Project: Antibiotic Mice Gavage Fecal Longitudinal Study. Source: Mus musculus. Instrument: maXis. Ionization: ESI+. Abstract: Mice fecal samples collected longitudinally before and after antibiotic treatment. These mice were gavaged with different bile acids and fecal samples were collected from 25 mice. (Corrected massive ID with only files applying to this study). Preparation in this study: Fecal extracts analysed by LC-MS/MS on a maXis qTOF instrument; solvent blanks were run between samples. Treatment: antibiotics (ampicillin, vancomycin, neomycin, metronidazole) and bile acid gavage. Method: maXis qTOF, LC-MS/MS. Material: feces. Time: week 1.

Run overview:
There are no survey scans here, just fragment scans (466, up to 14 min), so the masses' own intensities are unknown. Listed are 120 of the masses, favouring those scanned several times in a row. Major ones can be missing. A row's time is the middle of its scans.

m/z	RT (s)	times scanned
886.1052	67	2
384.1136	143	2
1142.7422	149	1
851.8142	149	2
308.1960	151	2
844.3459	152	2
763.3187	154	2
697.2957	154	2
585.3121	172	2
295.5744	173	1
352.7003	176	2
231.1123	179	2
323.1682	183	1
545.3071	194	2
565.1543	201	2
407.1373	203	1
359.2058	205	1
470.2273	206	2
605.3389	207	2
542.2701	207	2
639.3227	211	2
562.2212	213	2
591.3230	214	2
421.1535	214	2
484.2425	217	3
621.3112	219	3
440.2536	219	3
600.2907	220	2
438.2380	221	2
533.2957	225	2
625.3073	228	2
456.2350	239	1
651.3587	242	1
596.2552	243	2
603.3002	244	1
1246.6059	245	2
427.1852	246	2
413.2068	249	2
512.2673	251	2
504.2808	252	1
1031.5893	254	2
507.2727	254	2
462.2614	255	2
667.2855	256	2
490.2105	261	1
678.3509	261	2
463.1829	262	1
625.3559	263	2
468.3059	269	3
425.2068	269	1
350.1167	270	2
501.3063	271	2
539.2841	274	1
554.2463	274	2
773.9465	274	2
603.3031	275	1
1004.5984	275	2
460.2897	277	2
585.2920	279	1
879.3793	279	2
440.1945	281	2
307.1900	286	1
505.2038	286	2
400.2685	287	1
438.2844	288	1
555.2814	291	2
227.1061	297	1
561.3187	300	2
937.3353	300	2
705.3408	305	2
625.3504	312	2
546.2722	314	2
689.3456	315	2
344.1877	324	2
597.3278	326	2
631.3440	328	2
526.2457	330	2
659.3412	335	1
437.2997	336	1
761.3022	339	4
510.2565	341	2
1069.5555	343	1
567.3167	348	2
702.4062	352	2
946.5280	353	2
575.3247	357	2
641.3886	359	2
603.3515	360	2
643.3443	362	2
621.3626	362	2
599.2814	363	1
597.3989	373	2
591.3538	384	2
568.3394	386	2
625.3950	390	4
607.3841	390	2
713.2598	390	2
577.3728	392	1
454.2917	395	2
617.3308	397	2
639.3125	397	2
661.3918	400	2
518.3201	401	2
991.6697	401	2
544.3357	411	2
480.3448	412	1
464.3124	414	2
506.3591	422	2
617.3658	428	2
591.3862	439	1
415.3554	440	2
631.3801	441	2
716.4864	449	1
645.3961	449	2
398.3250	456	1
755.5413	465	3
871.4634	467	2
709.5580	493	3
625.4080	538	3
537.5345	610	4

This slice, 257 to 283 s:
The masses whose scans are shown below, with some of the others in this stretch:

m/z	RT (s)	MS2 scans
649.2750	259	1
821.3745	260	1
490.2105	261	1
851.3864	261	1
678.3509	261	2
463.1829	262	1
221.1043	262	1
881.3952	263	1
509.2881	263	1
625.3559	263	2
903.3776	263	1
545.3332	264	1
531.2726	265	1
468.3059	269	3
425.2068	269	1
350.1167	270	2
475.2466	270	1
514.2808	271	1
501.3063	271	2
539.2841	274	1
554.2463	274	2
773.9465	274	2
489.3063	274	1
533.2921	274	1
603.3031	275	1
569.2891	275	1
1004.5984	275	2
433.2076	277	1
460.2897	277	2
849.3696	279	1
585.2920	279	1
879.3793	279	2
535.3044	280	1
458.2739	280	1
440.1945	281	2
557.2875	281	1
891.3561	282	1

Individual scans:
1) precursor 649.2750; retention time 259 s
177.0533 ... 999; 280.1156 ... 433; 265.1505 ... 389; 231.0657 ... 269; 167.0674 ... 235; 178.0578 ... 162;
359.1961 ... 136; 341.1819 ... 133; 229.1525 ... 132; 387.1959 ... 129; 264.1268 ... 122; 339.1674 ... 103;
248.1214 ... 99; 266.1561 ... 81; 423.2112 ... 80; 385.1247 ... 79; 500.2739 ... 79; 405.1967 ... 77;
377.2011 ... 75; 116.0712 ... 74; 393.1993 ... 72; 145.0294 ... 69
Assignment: Ion C35H41N2O10+, likely [M+H]+ of C35H40N2O10; structure open. A better scan would help confirm this.

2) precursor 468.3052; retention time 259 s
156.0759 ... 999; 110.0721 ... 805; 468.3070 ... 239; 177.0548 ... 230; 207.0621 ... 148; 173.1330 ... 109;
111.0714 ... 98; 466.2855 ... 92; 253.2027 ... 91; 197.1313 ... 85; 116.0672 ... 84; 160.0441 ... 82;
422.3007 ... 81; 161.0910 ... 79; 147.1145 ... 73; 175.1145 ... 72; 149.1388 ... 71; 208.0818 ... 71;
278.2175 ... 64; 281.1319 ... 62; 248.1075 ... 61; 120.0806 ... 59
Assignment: Best ion formula, uncertain: C24H42N3O6+.
Ranked candidates for C24H41N3O6 [M+H]+:
  CCCCCCCCC1OOC(CCCCCCCC(=O)NC(Cc2cnc[nH]2)C(=O)O)O1 (in silico) (12%)
  something else (88%)

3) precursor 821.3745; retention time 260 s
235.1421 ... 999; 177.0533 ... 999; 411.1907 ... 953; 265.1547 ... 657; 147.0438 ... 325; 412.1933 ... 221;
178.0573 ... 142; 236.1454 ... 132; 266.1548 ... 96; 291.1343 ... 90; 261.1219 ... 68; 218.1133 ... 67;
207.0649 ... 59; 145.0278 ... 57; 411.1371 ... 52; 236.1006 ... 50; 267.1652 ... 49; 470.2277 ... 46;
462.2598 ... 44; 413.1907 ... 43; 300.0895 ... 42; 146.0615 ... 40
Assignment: Best ion formula, uncertain: C46H53N4O10+.

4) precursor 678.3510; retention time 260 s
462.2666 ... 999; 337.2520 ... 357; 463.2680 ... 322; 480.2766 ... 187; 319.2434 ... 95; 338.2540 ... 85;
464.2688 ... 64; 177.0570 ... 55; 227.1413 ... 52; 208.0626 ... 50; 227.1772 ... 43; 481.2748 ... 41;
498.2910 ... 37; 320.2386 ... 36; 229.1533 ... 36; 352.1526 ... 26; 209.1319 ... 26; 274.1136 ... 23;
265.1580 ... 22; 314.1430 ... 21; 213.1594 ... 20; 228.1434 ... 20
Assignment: Ion C32H56NO12S+, likely [M+H]+ of C32H55NO12S; structure open. Class: Steroids and steroid derivatives.
Ranked candidates for C32H55NO12S [M+H]+:
  CC(CCC(=O)NCCS(=O)(=O)O)C1CCC2C3C(O)CC4CC(OC5OC(CO)C(O)C(O)C5O)CCC4(C)C3CC(O)C12C (43%)
  something else (57%)

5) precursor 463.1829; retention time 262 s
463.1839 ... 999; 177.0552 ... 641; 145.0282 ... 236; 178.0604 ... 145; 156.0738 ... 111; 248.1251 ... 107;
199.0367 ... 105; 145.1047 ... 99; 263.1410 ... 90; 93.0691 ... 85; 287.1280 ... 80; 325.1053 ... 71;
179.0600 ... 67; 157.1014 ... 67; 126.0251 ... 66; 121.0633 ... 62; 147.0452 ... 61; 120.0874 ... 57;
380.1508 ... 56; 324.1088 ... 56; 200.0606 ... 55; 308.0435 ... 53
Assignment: [M+Na]+ of C24H28N2O6; best candidate, uncertain: Diferuloyl putrescine, COc1cc(C=CC(=O)NCCCCNC(=O)C=Cc2ccc(O)c(OC)c2)ccc1O. This ion alone may not settle the call.

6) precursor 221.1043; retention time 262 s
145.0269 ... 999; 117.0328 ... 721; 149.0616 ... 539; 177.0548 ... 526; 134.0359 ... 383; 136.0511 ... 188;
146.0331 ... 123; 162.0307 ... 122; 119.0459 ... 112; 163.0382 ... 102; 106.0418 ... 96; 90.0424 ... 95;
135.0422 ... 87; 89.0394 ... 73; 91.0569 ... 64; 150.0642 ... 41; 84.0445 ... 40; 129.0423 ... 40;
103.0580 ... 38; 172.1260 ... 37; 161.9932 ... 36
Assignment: Probably not a sample metabolite as such: calcium adduct ion, CaC6H19N3O3+.

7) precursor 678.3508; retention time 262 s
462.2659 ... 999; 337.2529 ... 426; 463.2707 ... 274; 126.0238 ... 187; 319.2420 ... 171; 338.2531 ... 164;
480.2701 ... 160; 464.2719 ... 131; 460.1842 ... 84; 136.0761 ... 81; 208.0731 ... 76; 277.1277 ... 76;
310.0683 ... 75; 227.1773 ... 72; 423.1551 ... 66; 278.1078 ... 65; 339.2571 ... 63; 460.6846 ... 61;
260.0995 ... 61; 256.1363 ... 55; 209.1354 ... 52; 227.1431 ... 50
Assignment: Tentatively CC(CCC(=O)NCCS(=O)(=O)O)C1CCC2C3C(O)CC4CC(OC5OC(CO)C(O)C(O)C5O)CCC4(C)C3CC(O)C12C or a related isomer (C32H55NO12S, [M+H]+). Class: Steroids and steroid derivatives.
Ranked candidates for C32H55NO12S [M+H]+:
  CC(CCC(=O)NCCS(=O)(=O)O)C1CCC2C3C(O)CC4CC(OC5OC(CO)C(O)C(O)C5O)CCC4(C)C3CC(O)C12C (43%)
  something else (57%)

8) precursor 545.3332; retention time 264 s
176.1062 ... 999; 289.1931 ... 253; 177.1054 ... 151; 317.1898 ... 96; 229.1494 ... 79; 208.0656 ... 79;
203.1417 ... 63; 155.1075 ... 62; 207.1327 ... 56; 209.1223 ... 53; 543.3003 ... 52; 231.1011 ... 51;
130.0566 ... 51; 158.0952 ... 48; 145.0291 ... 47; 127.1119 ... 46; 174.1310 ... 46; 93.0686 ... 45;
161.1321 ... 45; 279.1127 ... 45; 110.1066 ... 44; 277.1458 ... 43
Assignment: Ion C29H45N4O6+, likely [M+H]+ of C29H44N4O6; structure open. A better scan would help confirm this.

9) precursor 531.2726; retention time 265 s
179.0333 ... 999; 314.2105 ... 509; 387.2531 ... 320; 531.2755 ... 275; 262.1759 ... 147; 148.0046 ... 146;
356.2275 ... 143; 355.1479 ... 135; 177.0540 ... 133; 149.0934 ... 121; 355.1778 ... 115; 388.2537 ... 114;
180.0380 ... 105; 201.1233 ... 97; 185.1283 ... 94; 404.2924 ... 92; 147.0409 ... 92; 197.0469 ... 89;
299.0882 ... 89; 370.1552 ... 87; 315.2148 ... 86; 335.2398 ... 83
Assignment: Ion C23H44N2NaO8S+, likely [M+Na]+ of C23H44N2O8S; structure open. This ion alone may not settle the call.

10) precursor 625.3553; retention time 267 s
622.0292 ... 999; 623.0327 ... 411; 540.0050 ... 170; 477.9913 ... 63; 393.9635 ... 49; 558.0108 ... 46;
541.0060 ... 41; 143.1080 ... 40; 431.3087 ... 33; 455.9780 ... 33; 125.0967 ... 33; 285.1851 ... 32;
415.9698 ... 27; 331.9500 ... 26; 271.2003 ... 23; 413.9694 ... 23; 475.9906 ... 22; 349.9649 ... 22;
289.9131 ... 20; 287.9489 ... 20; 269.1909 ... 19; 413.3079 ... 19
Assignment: Best ion formula, uncertain: C40H49O6+. This spectrum alone may not be enough to confirm it. Some main peaks are unassigned, so the spectrum may be mixed.

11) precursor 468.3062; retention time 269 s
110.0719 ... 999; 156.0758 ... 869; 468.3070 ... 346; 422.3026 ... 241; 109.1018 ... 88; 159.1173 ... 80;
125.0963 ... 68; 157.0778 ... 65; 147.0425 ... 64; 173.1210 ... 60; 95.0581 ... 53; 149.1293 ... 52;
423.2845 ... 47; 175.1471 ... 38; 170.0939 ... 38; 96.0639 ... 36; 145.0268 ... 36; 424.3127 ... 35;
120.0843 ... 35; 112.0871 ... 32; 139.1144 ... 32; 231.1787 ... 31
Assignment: Ion C24H42N3O6+, likely [M+H]+ of C24H41N3O6; structure open. Class: Carboxylic acids and derivatives.

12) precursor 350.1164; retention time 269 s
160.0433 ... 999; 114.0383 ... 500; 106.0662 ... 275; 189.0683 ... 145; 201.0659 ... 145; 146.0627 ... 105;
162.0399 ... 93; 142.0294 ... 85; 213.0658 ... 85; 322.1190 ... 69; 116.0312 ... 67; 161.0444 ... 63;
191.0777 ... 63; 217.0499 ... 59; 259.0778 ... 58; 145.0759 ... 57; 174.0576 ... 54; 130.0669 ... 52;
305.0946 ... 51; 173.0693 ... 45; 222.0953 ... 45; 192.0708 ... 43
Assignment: [M+H]+ of C16H19N3O4S; probably Ampicillin, CC1(C)SC2C(NC(=O)C(N)c3ccccc3)C(=O)N2C1C(=O)O or a near isomer. Class: Lactams.

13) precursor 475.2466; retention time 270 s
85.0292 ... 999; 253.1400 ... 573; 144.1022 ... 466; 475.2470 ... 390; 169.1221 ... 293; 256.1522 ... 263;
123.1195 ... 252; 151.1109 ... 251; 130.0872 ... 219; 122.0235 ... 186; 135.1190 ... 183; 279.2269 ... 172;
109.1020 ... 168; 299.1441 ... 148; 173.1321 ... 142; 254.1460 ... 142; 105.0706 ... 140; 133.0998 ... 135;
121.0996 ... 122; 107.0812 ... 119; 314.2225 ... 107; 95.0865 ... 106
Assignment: Ion C22H39N2O7S+, likely [M+H]+ of C22H38N2O7S; structure open.
Ranked candidates for C22H38N2O7S [M+H]+:
  CCCCCC=CC(CC(=O)OC(CC(=O)[O-])C[N+](C)(C)C)SCC(NC(C)=O)C(=O)O (in silico) (17%)
  something else (83%)

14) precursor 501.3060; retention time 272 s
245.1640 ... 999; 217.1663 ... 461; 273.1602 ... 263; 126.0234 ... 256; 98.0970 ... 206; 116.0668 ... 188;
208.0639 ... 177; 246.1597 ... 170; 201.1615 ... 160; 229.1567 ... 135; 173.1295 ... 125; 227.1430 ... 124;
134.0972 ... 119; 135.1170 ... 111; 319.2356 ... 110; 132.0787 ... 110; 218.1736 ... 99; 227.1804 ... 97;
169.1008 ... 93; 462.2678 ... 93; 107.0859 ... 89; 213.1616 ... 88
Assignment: Ion C27H41N4O5+, likely [M+H]+ of C27H40N4O5; structure open.

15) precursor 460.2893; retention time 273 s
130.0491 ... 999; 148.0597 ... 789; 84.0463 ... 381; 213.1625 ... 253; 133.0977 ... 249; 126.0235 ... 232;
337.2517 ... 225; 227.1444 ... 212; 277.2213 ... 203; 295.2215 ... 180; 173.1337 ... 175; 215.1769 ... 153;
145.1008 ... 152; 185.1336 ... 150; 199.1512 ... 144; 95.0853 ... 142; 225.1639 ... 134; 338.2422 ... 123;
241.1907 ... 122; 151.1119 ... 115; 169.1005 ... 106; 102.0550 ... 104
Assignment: Best ion formula, uncertain: C23H42NO8+.

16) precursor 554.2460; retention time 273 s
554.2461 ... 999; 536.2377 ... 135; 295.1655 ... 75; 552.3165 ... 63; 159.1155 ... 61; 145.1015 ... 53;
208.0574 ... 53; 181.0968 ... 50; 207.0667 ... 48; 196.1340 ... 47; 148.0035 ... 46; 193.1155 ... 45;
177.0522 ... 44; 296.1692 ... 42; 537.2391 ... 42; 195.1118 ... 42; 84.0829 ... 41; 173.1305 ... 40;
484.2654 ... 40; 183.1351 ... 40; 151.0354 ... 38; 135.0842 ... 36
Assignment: Losses from the precursor: H2O to 536.2377. Small ions: 145.1015 C11H13+.

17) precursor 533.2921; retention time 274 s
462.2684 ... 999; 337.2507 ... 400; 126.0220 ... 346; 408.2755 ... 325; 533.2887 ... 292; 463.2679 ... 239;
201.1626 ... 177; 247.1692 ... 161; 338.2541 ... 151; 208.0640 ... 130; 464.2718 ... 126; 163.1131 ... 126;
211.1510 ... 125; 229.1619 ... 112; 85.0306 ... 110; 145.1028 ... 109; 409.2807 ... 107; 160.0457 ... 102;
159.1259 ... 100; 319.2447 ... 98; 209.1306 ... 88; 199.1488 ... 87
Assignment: Unknown.

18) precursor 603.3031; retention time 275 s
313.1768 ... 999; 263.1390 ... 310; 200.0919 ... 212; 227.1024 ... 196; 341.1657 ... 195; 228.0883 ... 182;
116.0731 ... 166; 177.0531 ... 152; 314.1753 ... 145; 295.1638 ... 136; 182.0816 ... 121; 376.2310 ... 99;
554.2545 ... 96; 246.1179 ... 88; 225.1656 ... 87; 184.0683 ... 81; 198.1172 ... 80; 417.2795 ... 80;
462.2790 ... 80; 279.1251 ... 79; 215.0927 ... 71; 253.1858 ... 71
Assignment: Best ion formula, uncertain: C30H43N4O9+. A better scan would help confirm this.

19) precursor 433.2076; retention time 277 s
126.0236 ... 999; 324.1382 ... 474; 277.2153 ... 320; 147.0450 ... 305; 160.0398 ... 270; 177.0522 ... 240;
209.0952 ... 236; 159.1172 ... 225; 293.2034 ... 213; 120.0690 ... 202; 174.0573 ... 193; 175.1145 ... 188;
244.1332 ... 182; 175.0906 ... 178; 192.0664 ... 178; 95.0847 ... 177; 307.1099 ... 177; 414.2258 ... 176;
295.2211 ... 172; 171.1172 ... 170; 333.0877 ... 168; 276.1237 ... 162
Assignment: Small ions: 171.1172 C13H15+, 159.1172 C12H15+, 95.0847 C7H11+.

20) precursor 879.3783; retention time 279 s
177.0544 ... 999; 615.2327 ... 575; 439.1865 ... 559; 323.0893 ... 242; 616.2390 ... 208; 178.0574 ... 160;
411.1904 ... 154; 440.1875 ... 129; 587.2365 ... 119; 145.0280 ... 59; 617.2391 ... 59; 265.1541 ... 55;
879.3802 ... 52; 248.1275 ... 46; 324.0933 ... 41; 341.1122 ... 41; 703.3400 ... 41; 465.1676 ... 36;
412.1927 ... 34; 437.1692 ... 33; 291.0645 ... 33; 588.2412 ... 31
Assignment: Ion C48H55N4O12+, likely [M+H]+ of C48H54N4O12; structure open.

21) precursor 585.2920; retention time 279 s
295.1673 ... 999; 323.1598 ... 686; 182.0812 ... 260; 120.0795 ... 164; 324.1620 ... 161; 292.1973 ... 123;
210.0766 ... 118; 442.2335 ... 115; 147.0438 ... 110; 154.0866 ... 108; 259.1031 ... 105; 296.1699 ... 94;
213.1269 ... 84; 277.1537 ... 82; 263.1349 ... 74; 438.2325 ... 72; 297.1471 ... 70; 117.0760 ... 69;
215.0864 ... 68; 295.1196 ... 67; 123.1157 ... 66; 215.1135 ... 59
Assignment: Ion C30H41N4O8+, likely [M+H]+ of C30H40N4O8; structure open. A better scan would help confirm this.

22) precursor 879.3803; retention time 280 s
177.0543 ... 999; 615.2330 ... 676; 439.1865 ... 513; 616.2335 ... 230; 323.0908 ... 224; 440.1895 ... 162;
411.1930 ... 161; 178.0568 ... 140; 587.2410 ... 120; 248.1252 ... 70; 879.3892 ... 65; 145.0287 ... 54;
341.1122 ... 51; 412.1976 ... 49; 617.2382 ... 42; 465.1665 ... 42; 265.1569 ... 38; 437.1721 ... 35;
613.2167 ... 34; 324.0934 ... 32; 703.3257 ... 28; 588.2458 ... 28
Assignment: Ion C48H55N4O12+, likely [M+H]+ of C48H54N4O12; structure open.

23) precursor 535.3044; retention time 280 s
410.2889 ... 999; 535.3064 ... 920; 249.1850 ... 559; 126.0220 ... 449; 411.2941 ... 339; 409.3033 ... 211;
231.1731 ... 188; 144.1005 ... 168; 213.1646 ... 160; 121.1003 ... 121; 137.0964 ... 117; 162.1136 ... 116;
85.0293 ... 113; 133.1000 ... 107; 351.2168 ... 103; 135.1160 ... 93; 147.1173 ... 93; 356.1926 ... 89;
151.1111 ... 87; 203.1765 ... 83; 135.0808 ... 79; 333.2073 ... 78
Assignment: Best ion formula, uncertain: C25H47N2O8S+.
Ranked candidates for C25H46N2O8S [M+H]+:
  C[N+](C)(C)CC(CC(=O)[O-])OC(=O)CCCCCCCC=CCCCCCC(=O)NCCS(=O)(=O)O (in silico) (22%)
  something else (78%)

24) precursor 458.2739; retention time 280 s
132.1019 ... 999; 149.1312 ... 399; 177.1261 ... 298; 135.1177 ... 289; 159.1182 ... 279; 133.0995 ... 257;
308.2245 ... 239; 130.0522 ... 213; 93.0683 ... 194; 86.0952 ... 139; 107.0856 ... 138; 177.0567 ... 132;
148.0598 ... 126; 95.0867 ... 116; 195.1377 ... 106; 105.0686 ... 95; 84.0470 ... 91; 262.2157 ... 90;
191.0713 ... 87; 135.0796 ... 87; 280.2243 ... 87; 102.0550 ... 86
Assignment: Ion formula C23H40NO8+; adduct and structure open. A better scan would help confirm this.

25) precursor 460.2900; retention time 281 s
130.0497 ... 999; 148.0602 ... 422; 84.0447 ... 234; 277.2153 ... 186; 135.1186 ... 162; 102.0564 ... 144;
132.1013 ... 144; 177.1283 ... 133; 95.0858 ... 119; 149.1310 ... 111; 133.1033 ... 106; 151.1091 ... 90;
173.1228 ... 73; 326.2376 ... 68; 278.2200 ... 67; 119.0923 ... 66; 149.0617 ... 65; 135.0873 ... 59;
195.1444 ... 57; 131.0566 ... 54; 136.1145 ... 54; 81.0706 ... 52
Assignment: Best ion formula, uncertain: C23H42NO8+.

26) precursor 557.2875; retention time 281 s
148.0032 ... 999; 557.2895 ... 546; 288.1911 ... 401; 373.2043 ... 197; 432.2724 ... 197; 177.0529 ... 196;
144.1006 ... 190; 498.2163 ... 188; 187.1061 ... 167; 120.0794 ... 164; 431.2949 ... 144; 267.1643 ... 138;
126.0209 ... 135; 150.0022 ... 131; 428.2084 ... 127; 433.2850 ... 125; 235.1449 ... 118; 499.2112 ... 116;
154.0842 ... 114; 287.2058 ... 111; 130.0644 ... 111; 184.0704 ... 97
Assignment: Losses from the precursor: C3H9N to 498.2163. Best ion formula, uncertain: C25H46N2NaO8S+. This ion alone may not settle the call.

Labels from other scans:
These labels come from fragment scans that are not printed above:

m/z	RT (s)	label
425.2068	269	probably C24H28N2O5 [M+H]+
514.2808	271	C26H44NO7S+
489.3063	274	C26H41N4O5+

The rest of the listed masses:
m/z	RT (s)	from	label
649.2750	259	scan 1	probably C35H40N2O10 [M+H]+
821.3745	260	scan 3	tentatively C46H53N4O10+
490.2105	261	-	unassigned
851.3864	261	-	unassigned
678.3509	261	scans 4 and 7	tentatively CC(CCC(=O)NCCS(=O)(=O)O)C1CCC2C3C(O)CC4CC(OC5OC(CO)C(O)C(O)C5O)CCC4(C)C3CC(O)C12C or an isomer, C32H55NO12S [M+H]+
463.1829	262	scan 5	tentatively Diferuloyl putrescine, C24H28N2O6 [M+Na]+
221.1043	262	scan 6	probably a calcium adduct ion
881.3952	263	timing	probably [2M+H]+ of the molecule that gives 463.1829 (tentatively Diferuloyl putrescine)
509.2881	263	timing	probably [M+H]+ of the molecule that gives 531.2726 (C23H44N2O8S)
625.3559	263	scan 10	tentatively C40H49O6+ (the spectrum may be mixed)
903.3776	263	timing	probably [2M+Na]+ of the molecule that gives 463.1829 (tentatively Diferuloyl putrescine)
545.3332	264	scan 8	probably C29H44N4O6 [M+H]+
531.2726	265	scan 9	probably C23H44N2O8S [M+Na]+
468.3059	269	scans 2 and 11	probably C24H41N3O6 [M+H]+
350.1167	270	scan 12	likely Ampicillin or an isomer, C16H19N3O4S [M+H]+
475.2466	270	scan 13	probably C22H38N2O7S [M+H]+
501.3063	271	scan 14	probably C27H40N4O5 [M+H]+
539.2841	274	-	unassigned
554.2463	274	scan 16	unassigned
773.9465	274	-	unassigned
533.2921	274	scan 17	unassigned
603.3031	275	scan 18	tentatively C30H43N4O9+
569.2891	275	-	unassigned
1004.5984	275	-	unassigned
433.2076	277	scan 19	unassigned
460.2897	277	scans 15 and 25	tentatively C23H42NO8+
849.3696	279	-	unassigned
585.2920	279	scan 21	probably C30H40N4O8 [M+H]+
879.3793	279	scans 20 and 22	probably C48H54N4O12 [M+H]+
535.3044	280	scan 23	tentatively C25H47N2O8S+
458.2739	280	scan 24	probably C23H40NO8+
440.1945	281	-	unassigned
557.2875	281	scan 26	tentatively C25H46N2NaO8S+
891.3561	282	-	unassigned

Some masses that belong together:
- At 262 s, 3 masses probably come from one molecule, tentatively Diferuloyl putrescine (C24H28N2O6): 463.1829 [M+Na]+, 881.3952 [2M+H]+ and 903.3776 [2M+Na]+.
- At 265 s, 2 masses probably come from one molecule, C23H44N2O8S: 531.2726 [M+Na]+ and 509.2881 [M+H]+.